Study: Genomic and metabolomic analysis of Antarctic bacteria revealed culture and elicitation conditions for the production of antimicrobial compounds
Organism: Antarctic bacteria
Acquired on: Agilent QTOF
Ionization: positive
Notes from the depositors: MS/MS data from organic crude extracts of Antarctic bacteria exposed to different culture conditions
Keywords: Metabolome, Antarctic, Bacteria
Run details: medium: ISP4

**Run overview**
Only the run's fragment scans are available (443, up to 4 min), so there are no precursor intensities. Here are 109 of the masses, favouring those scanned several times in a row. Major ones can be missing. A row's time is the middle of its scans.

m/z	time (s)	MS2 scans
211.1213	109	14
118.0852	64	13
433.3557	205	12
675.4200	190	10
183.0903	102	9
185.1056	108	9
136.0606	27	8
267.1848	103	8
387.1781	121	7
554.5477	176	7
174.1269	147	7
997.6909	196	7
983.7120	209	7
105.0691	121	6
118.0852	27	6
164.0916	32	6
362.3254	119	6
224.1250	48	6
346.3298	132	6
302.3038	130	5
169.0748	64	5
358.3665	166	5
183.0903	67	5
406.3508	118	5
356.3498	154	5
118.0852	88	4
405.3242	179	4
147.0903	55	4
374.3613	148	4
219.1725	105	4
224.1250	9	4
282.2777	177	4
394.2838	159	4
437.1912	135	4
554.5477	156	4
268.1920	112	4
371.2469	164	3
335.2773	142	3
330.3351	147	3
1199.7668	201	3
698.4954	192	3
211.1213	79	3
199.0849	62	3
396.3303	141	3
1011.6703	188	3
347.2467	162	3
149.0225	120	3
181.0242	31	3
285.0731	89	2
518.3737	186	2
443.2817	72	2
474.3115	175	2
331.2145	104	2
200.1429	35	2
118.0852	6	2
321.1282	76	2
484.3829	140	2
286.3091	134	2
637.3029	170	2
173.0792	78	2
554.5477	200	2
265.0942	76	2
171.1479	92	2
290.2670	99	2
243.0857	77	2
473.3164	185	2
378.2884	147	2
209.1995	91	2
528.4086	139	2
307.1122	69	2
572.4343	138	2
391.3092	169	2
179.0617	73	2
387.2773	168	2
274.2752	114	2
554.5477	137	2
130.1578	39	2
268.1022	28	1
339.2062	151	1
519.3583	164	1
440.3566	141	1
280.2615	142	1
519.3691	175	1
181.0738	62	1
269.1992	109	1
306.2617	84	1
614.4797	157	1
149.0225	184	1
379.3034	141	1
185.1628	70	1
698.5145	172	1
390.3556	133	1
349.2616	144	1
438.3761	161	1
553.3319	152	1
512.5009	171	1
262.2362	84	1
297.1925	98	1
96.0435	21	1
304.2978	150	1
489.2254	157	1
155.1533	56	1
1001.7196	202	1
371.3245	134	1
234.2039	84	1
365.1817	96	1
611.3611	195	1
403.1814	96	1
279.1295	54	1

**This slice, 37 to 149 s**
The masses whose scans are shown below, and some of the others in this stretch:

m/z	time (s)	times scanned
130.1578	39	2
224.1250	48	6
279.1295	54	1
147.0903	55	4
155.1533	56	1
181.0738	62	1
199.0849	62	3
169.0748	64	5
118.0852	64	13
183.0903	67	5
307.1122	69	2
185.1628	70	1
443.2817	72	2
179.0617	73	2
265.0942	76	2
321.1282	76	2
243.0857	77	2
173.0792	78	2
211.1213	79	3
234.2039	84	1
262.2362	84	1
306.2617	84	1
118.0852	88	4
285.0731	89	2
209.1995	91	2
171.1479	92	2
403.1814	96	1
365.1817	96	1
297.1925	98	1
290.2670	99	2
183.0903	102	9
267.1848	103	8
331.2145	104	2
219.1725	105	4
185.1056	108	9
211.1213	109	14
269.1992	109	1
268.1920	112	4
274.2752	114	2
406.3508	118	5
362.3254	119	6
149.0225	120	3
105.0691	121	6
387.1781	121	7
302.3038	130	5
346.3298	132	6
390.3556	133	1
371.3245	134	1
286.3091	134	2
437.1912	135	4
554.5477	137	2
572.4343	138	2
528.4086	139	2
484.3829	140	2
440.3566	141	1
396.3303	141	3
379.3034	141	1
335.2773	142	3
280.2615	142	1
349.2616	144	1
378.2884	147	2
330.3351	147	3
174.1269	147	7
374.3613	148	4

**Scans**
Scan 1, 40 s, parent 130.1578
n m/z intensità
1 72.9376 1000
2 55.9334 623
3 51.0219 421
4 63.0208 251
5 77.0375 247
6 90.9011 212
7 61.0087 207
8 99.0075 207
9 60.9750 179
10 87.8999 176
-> Tentative composition C8H20N+. A better scan would help confirm this. Much of the strong signal is not assigned to this ion.

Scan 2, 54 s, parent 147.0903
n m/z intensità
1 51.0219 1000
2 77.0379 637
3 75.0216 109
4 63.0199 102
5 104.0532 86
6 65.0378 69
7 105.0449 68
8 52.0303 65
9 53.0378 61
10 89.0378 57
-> The ion is C9H11N2+.
Peak formulas, by exact mass: m/z 105.0449 C6H5N2+ (loss of C3H6) | m/z 89.0378 C7H5+ (loss of C2H6N2) | m/z 77.0379 C6H5+ (loss of C3H6N2) | m/z 65.0378 C5H5+ (loss of C4H6N2) | m/z 53.0378 C4H5+ (loss of C5H6N2) | m/z 51.0219 C4H3+ (loss of C5H8N2)

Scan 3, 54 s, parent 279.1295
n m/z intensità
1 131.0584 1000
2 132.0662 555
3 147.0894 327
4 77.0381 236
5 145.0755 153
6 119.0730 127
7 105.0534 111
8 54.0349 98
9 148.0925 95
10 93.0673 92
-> Likely alpha-ribazole, Cc1cc2ncn(C3OC(CO)C(O)C3O)c2cc1C (C14H18N2O4, [M+H]+). Likely class: Nucleoside and nucleotide analogues.
Ranked candidates for C14H18N2O4 [M+H]+: 0.76 alpha-ribazole, Cc1cc2ncn(C3OC(CO)C(O)C3O)c2cc1C | 0.04 2-(5,6-dimethylbenzimidazol-1-yl)oxane-3,4,5-triol, Cc1cc2ncn(C3OCC(O)C(O)C3O)c2cc1C | 0.20 other
Peak formulas, by exact mass: m/z 145.0755 C9H9N2+ from *n1cnc2cc(C)c(C)cc21 | m/z 132.0662 C5H10NO3+ | m/z 131.0584 C8H7N2+ | m/z 105.0534 C4H9O3+ | m/z 77.0381 C6H5+ phenyl | m/z 54.0349 C3H4N+

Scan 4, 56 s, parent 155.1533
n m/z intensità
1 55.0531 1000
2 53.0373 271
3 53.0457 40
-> Likely formula C9H18N2 ([M+H]+, ion C9H19N2+).
Ranked candidates for C9H18N2 [M+H]+: 0.06 2-[5-(aziridin-2-yl)pentyl]aziridine, C(CCC1CN1)CCC1CN1 | 0.04 N'-oct-7-en-4-ylmethanimidamide, C=CCCC(CCC)N=CN | 0.04 1-N'-[(Z)-4-methylhex-3-enyl]ethene-1,1-diamine, C=C(N)NCCC=C(C)CC | 0.86 other
Peak formulas, by exact mass: m/z 55.0531 C4H7+ | m/z 53.0373 C4H5+

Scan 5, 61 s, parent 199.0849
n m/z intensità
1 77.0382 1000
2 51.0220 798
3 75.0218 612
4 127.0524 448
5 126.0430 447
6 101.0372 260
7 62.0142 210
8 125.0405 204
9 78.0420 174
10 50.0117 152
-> Likely formula C12H10N2O ([M+H]+, ion C12H11N2O+).
Peak formulas, by exact mass: m/z 127.0524 C10H7+ (loss of C2H4N2O) | m/z 101.0372 C8H5+ (loss of C4H6N2O) | m/z 77.0382 C6H5+ | m/z 51.0220 C4H3+

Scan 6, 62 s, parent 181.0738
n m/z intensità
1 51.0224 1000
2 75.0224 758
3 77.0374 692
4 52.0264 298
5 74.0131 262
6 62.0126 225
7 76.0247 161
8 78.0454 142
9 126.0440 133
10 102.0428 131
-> The ion is C12H9N2+.
Peak formulas, by exact mass: m/z 77.0374 C6H5+ | m/z 51.0224 C4H3+

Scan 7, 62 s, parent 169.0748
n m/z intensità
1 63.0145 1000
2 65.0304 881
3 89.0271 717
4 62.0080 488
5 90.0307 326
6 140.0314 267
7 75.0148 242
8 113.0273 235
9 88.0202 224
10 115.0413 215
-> The ion is C11H9N2+. A better scan would help confirm this. Much of the strong signal is not assigned to this ion.

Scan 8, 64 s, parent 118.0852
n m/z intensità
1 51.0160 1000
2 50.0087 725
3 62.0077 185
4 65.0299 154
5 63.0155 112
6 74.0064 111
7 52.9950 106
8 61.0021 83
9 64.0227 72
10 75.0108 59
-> The ion is C5H12NO2+. A better scan would help confirm this. Much of the strong signal is not assigned to this ion.

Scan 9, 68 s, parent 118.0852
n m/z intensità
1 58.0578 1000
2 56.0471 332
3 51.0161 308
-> Tentative composition C5H12NO2+. Much of the strong signal is not assigned to this ion.

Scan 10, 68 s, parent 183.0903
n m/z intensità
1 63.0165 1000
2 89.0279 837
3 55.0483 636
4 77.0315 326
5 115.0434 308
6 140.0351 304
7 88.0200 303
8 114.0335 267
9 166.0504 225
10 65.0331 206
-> Tentative composition C12H11N2+. A better scan would help confirm this. Much of the strong signal is not assigned to this ion.

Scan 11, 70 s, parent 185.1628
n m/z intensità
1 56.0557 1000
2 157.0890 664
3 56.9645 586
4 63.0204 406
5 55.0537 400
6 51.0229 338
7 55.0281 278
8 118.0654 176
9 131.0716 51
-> Tentative composition C10H21N2O+. A better scan would help confirm this. Much of the strong signal is not assigned to this ion.

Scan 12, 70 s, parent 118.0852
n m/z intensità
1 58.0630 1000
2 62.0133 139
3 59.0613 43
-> The ion is C5H12NO2+. A better scan would help confirm this. Much of the strong signal is not assigned to this ion.

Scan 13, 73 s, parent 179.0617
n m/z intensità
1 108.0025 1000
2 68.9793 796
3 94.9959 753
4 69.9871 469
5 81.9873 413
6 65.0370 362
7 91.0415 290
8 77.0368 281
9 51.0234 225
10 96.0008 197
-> Tentatively N,N-dimethyl-1,3-benzothiazol-2-amine, CN(C)c1nc2ccccc2s1 (C9H10N2S, [M+H]+).
Ranked candidates for C9H10N2S [M+H]+: 0.59 N,N-dimethyl-1,3-benzothiazol-2-amine, CN(C)c1nc2ccccc2s1 | 0.41 other
Peak formulas, by exact mass: m/z 94.9959 C5H3S+ (loss of C4H8N2) | m/z 77.0368 C6H5+ | m/z 68.9793 C3HS+ | m/z 65.0370 C5H5+ | m/z 51.0234 C4H3+

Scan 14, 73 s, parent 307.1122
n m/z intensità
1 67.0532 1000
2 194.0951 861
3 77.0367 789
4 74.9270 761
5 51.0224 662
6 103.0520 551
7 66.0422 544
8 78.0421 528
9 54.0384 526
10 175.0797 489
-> Unknown.

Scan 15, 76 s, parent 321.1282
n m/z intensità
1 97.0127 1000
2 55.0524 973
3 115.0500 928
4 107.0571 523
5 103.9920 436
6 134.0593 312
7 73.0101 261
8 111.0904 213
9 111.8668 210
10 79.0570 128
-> Small ions: 55.0524 C4H7+. Candidate ion formulas, none certain: C12H21N2O8+ 0.34.

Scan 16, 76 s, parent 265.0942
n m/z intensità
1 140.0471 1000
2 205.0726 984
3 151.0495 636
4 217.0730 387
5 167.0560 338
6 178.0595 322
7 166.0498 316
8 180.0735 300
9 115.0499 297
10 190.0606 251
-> The ion is C16H13N2O2+. A better scan would help confirm this. Much of the strong signal is not assigned to this ion.

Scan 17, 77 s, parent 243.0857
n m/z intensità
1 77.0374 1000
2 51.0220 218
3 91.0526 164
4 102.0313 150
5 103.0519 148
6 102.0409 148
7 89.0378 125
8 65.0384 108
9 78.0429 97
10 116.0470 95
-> Level 3: C12H10N4O2 | [M+H]+ | lumichrome or isomer | Cc1cc2nc3[nH]c(=O)[nH]c(=O)c3nc2cc1C. (Organoheterocyclic compounds / Pteridines and derivatives).
Peak formulas, by exact mass: m/z 91.0526 C7H7+ | m/z 89.0378 C7H5+ | m/z 77.0374 C6H5+ | m/z 65.0384 C5H5+ | m/z 51.0220 C4H3+

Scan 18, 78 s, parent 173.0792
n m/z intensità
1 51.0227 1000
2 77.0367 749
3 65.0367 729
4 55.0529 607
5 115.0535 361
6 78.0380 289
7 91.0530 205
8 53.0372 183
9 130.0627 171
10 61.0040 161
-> Likely formula C8H12O4 ([M+H]+, ion C8H13O4+). A better scan would help confirm this.
Ranked candidates for C8H12O4 [M+H]+: 0.19 1,4-Cyclohexanedicarboxylic acid, O=C(O)C1CCC(C(=O)O)CC1 | 0.04 O=C1CC2C(CC(O)C2CO)O1 | 0.77 other
Peak formulas, by exact mass: m/z 91.0530 C7H7+ | m/z 77.0367 C6H5+ | m/z 65.0367 C5H5+ | m/z 55.0529 C4H7+ | m/z 53.0372 C4H5+ | m/z 51.0227 C4H3+

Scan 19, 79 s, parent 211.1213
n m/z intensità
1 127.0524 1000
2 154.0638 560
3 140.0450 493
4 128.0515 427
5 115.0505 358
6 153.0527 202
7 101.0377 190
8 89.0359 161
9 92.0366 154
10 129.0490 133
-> Likely formula C14H14N2 ([M+H]+, ion C14H15N2+). A better scan would help confirm this.
Peak formulas, by exact mass: m/z 154.0638 C11H8N+ (loss of C3H7N) | m/z 127.0524 C10H7+ (loss of C4H8N2) | m/z 101.0377 C8H5+

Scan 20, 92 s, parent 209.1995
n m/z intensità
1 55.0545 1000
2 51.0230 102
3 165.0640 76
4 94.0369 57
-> The ion is C13H25N2+.
Peak formulas, by exact mass: m/z 55.0545 C4H7+ | m/z 51.0230 C4H3+

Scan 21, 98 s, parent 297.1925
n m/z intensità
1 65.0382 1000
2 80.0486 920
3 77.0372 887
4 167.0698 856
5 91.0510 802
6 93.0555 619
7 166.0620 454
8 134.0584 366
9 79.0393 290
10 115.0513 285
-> Likely formula C19H24N2O ([M+H]+, ion C19H25N2O+). A better scan would help confirm this.
Peak formulas, by exact mass: m/z 134.0584 C8H8NO+ | m/z 80.0486 C5H6N+ | m/z 77.0372 C6H5+ | m/z 65.0382 C5H5+

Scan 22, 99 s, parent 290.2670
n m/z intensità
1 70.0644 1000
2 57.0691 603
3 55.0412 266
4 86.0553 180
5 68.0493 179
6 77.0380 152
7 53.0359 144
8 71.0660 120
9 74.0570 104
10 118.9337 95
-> Likely formula C16H35NO3 ([M+H]+, ion C16H36NO3+). A better scan would help confirm this.
Ranked candidates for C16H35NO3 [M+H]+: 0.39 2-[decyl-[2-(2-hydroxyethoxy)ethyl]amino]ethanol, CCCCCCCCCCN(CCO)CCOCCO | 0.27 2-[2-decoxyethyl(2-hydroxyethyl)amino]ethanol, CCCCCCCCCCOCCN(CCO)CCO | 0.34 other
Peak formulas, by exact mass: m/z 77.0380 C6H5+ | m/z 70.0644 C4H8N+ | m/z 68.0493 C4H6N+ | m/z 57.0691 C4H9+

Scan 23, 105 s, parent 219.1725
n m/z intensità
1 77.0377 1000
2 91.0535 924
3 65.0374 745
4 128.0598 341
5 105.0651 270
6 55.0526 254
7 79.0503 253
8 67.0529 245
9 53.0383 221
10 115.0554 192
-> The ion is C15H23O+.
Peak formulas, by exact mass: m/z 115.0554 C9H7+ | m/z 91.0535 C7H7+ | m/z 77.0377 C6H5+ | m/z 67.0529 C5H7+ | m/z 65.0374 C5H5+ | m/z 55.0526 C4H7+ | m/z 53.0383 C4H5+

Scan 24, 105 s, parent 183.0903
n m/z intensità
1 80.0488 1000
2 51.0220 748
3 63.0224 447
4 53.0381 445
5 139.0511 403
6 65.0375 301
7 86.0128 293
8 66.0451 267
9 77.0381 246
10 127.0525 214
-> Likely formula C12H10N2 ([M+H]+, ion C12H11N2+).
Ranked candidates for C12H10N2 [M+H]+: 0.25 5,10-dihydrophenazine, c1ccc2c(c1)Nc1ccccc1N2 | 0.04 4-N-phenylcyclohexa-2,5-diene-1,4-diimine, N=C1C=CC(=Nc2ccccc2)C=C1 | 0.04 9H-carbazol-3-amine, Nc1ccc2[nH]c3ccccc3c2c1 | 0.67 other
Peak formulas, by exact mass: m/z 127.0525 C10H7+ (loss of C2H4N2) | m/z 80.0488 C5H6N+ | m/z 77.0381 C6H5+ | m/z 65.0375 C5H5+ | m/z 63.0224 C5H3+ | m/z 53.0381 C4H5+ | m/z 51.0220 C4H3+

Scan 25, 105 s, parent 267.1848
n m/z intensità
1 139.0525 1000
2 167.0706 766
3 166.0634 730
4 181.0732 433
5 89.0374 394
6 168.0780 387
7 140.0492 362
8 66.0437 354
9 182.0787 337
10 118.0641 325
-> Probably not a sample metabolite as such: calcium adduct ion, CaC14H29NO+.

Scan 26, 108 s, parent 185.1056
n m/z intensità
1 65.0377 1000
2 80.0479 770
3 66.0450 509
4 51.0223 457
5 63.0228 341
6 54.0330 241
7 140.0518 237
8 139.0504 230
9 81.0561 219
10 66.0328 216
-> Likely formula C12H12N2 ([M+H]+, ion C12H13N2+).
Peak formulas, by exact mass: m/z 80.0479 C5H6N+ | m/z 66.0328 C4H4N+ | m/z 65.0377 C5H5+ | m/z 63.0228 C5H3+ | m/z 54.0330 C3H4N+ | m/z 51.0223 C4H3+

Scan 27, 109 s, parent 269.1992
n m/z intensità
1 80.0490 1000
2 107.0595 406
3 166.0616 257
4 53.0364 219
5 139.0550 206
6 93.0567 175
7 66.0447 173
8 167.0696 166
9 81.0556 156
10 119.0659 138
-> Likely formula C18H24N2 ([M+H]+, ion C18H25N2+). A better scan would help confirm this.
Ranked candidates for C18H24N2 [M+H]+: 0.22 6PPD, CC(C)CC(C)Nc1ccc(Nc2ccccc2)cc1 | 0.11 4-N-hexan-2-yl-1-N-phenylbenzene-1,4-diamine, CCCCC(C)Nc1ccc(Nc2ccccc2)cc1 | 0.67 other
Peak formulas, by exact mass: m/z 139.0550 C11H7+ | m/z 107.0595 C6H7N2+ | m/z 80.0490 C5H6N+

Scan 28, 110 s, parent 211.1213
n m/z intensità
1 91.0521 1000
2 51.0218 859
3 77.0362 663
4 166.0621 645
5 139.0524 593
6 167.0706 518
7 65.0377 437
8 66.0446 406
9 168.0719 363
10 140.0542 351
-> The ion is C14H15N2+. A better scan would help confirm this. Much of the strong signal is not assigned to this ion.

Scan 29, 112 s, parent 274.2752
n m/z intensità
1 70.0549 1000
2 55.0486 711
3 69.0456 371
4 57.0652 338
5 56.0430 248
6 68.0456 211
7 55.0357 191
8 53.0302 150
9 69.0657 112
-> The ion is C16H36NO2+. A better scan would help confirm this. Much of the strong signal is not assigned to this ion.

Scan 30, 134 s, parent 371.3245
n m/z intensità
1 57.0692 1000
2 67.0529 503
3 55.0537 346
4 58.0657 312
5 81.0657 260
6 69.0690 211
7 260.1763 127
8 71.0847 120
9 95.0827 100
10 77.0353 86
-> The ion is C21H43N2O3+.
Peak formulas, by exact mass: m/z 71.0847 C5H11+ | m/z 69.0690 C5H9+ | m/z 67.0529 C5H7+ | m/z 58.0657 C3H8N+ | m/z 57.0692 C4H9+ | m/z 55.0537 C4H7+

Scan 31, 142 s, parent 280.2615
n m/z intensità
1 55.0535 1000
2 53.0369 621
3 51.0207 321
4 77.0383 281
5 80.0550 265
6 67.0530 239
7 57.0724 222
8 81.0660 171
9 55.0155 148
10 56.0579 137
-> Likely formula C18H33NO ([M+H]+, ion C18H34NO+).
Peak formulas, by exact mass: m/z 77.0383 C6H5+ | m/z 67.0530 C5H7+ | m/z 55.0535 C4H7+ | m/z 53.0369 C4H5+

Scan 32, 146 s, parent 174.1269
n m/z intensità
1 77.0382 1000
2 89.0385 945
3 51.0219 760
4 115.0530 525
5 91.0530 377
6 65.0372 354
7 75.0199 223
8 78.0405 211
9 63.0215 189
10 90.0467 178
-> The ion is C12H16N+.
Peak formulas, by exact mass: m/z 115.0530 C9H7+ (loss of C3H9N) | m/z 91.0530 C7H7+ (loss of C5H9N) | m/z 89.0385 C7H5+ (loss of C5H11N) | m/z 77.0382 C6H5+ (loss of C6H11N) | m/z 65.0372 C5H5+ | m/z 63.0215 C5H3+ | m/z 51.0219 C4H3+

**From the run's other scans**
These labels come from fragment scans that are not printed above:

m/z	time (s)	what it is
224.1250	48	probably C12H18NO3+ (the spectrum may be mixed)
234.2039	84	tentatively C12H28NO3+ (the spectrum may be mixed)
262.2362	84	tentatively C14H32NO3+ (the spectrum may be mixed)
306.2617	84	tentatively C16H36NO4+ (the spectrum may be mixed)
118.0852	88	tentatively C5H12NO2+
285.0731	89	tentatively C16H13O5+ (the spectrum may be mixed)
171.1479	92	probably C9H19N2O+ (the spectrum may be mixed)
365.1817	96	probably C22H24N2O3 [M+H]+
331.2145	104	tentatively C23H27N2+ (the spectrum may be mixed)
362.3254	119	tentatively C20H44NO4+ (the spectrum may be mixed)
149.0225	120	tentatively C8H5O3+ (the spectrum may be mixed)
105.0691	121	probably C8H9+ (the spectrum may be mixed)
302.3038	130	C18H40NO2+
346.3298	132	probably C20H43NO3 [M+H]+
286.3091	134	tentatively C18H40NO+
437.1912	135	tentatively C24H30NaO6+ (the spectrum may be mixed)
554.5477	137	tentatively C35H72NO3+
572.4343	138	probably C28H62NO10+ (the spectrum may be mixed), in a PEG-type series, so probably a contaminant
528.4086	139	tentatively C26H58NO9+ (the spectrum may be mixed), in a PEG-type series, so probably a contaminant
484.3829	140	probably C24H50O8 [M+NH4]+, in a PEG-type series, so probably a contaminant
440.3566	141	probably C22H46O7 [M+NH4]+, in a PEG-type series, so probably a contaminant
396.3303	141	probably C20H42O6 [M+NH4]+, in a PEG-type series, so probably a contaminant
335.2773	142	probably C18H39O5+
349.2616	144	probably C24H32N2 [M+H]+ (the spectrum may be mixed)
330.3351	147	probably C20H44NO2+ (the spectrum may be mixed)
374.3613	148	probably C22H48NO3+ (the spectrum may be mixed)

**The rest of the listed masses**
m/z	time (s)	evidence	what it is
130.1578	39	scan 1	tentatively C8H20N+ (the spectrum may be mixed)
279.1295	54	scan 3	likely alpha-ribazole, C14H18N2O4 [M+H]+
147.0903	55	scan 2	C9H11N2+
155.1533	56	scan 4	probably C9H18N2 [M+H]+
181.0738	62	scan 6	C12H9N2+
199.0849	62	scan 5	probably C12H10N2O [M+H]+
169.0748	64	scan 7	probably C11H9N2+ (the spectrum may be mixed)
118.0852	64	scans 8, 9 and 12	probably C5H12NO2+ (the spectrum may be mixed)
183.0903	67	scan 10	tentatively C12H11N2+ (the spectrum may be mixed)
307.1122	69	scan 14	not assigned
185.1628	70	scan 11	tentatively C10H21N2O+ (the spectrum may be mixed)
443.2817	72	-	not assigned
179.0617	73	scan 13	tentatively N,N-dimethyl-1,3-benzothiazol-2-amine, C9H10N2S [M+H]+, usually a lab contaminant
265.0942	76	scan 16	probably C16H13N2O2+ (the spectrum may be mixed)
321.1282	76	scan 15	not assigned
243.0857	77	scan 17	tentatively lumichrome or an isomer, C12H10N4O2 [M+H]+
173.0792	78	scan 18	probably C8H12O4 [M+H]+
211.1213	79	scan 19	probably C14H14N2 [M+H]+
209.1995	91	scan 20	C13H25N2+
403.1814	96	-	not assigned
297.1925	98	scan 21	probably C19H24N2O [M+H]+
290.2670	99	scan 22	probably C16H35NO3 [M+H]+
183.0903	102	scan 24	probably C12H10N2 [M+H]+
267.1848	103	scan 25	probably a calcium adduct ion
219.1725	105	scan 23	C15H23O+
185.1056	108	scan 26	probably C12H12N2 [M+H]+
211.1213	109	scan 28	probably C14H15N2+ (the spectrum may be mixed)
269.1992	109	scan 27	probably C18H24N2 [M+H]+
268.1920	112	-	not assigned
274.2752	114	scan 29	probably C16H36NO2+ (the spectrum may be mixed)
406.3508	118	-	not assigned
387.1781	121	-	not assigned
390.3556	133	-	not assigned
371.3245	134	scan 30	C21H43N2O3+
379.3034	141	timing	probably [M+H]+ of the molecule that gives 396.3303 (C20H42O6), in a PEG-type series, so probably a contaminant
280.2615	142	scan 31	probably C18H33NO [M+H]+
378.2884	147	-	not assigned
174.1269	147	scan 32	C12H16N+

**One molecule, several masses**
- At 141 s, 2 masses probably come from one molecule, C20H42O6, in a PEG-type series, so probably a contaminant: 396.3303 [M+NH4]+ and 379.3034 [M+H]+.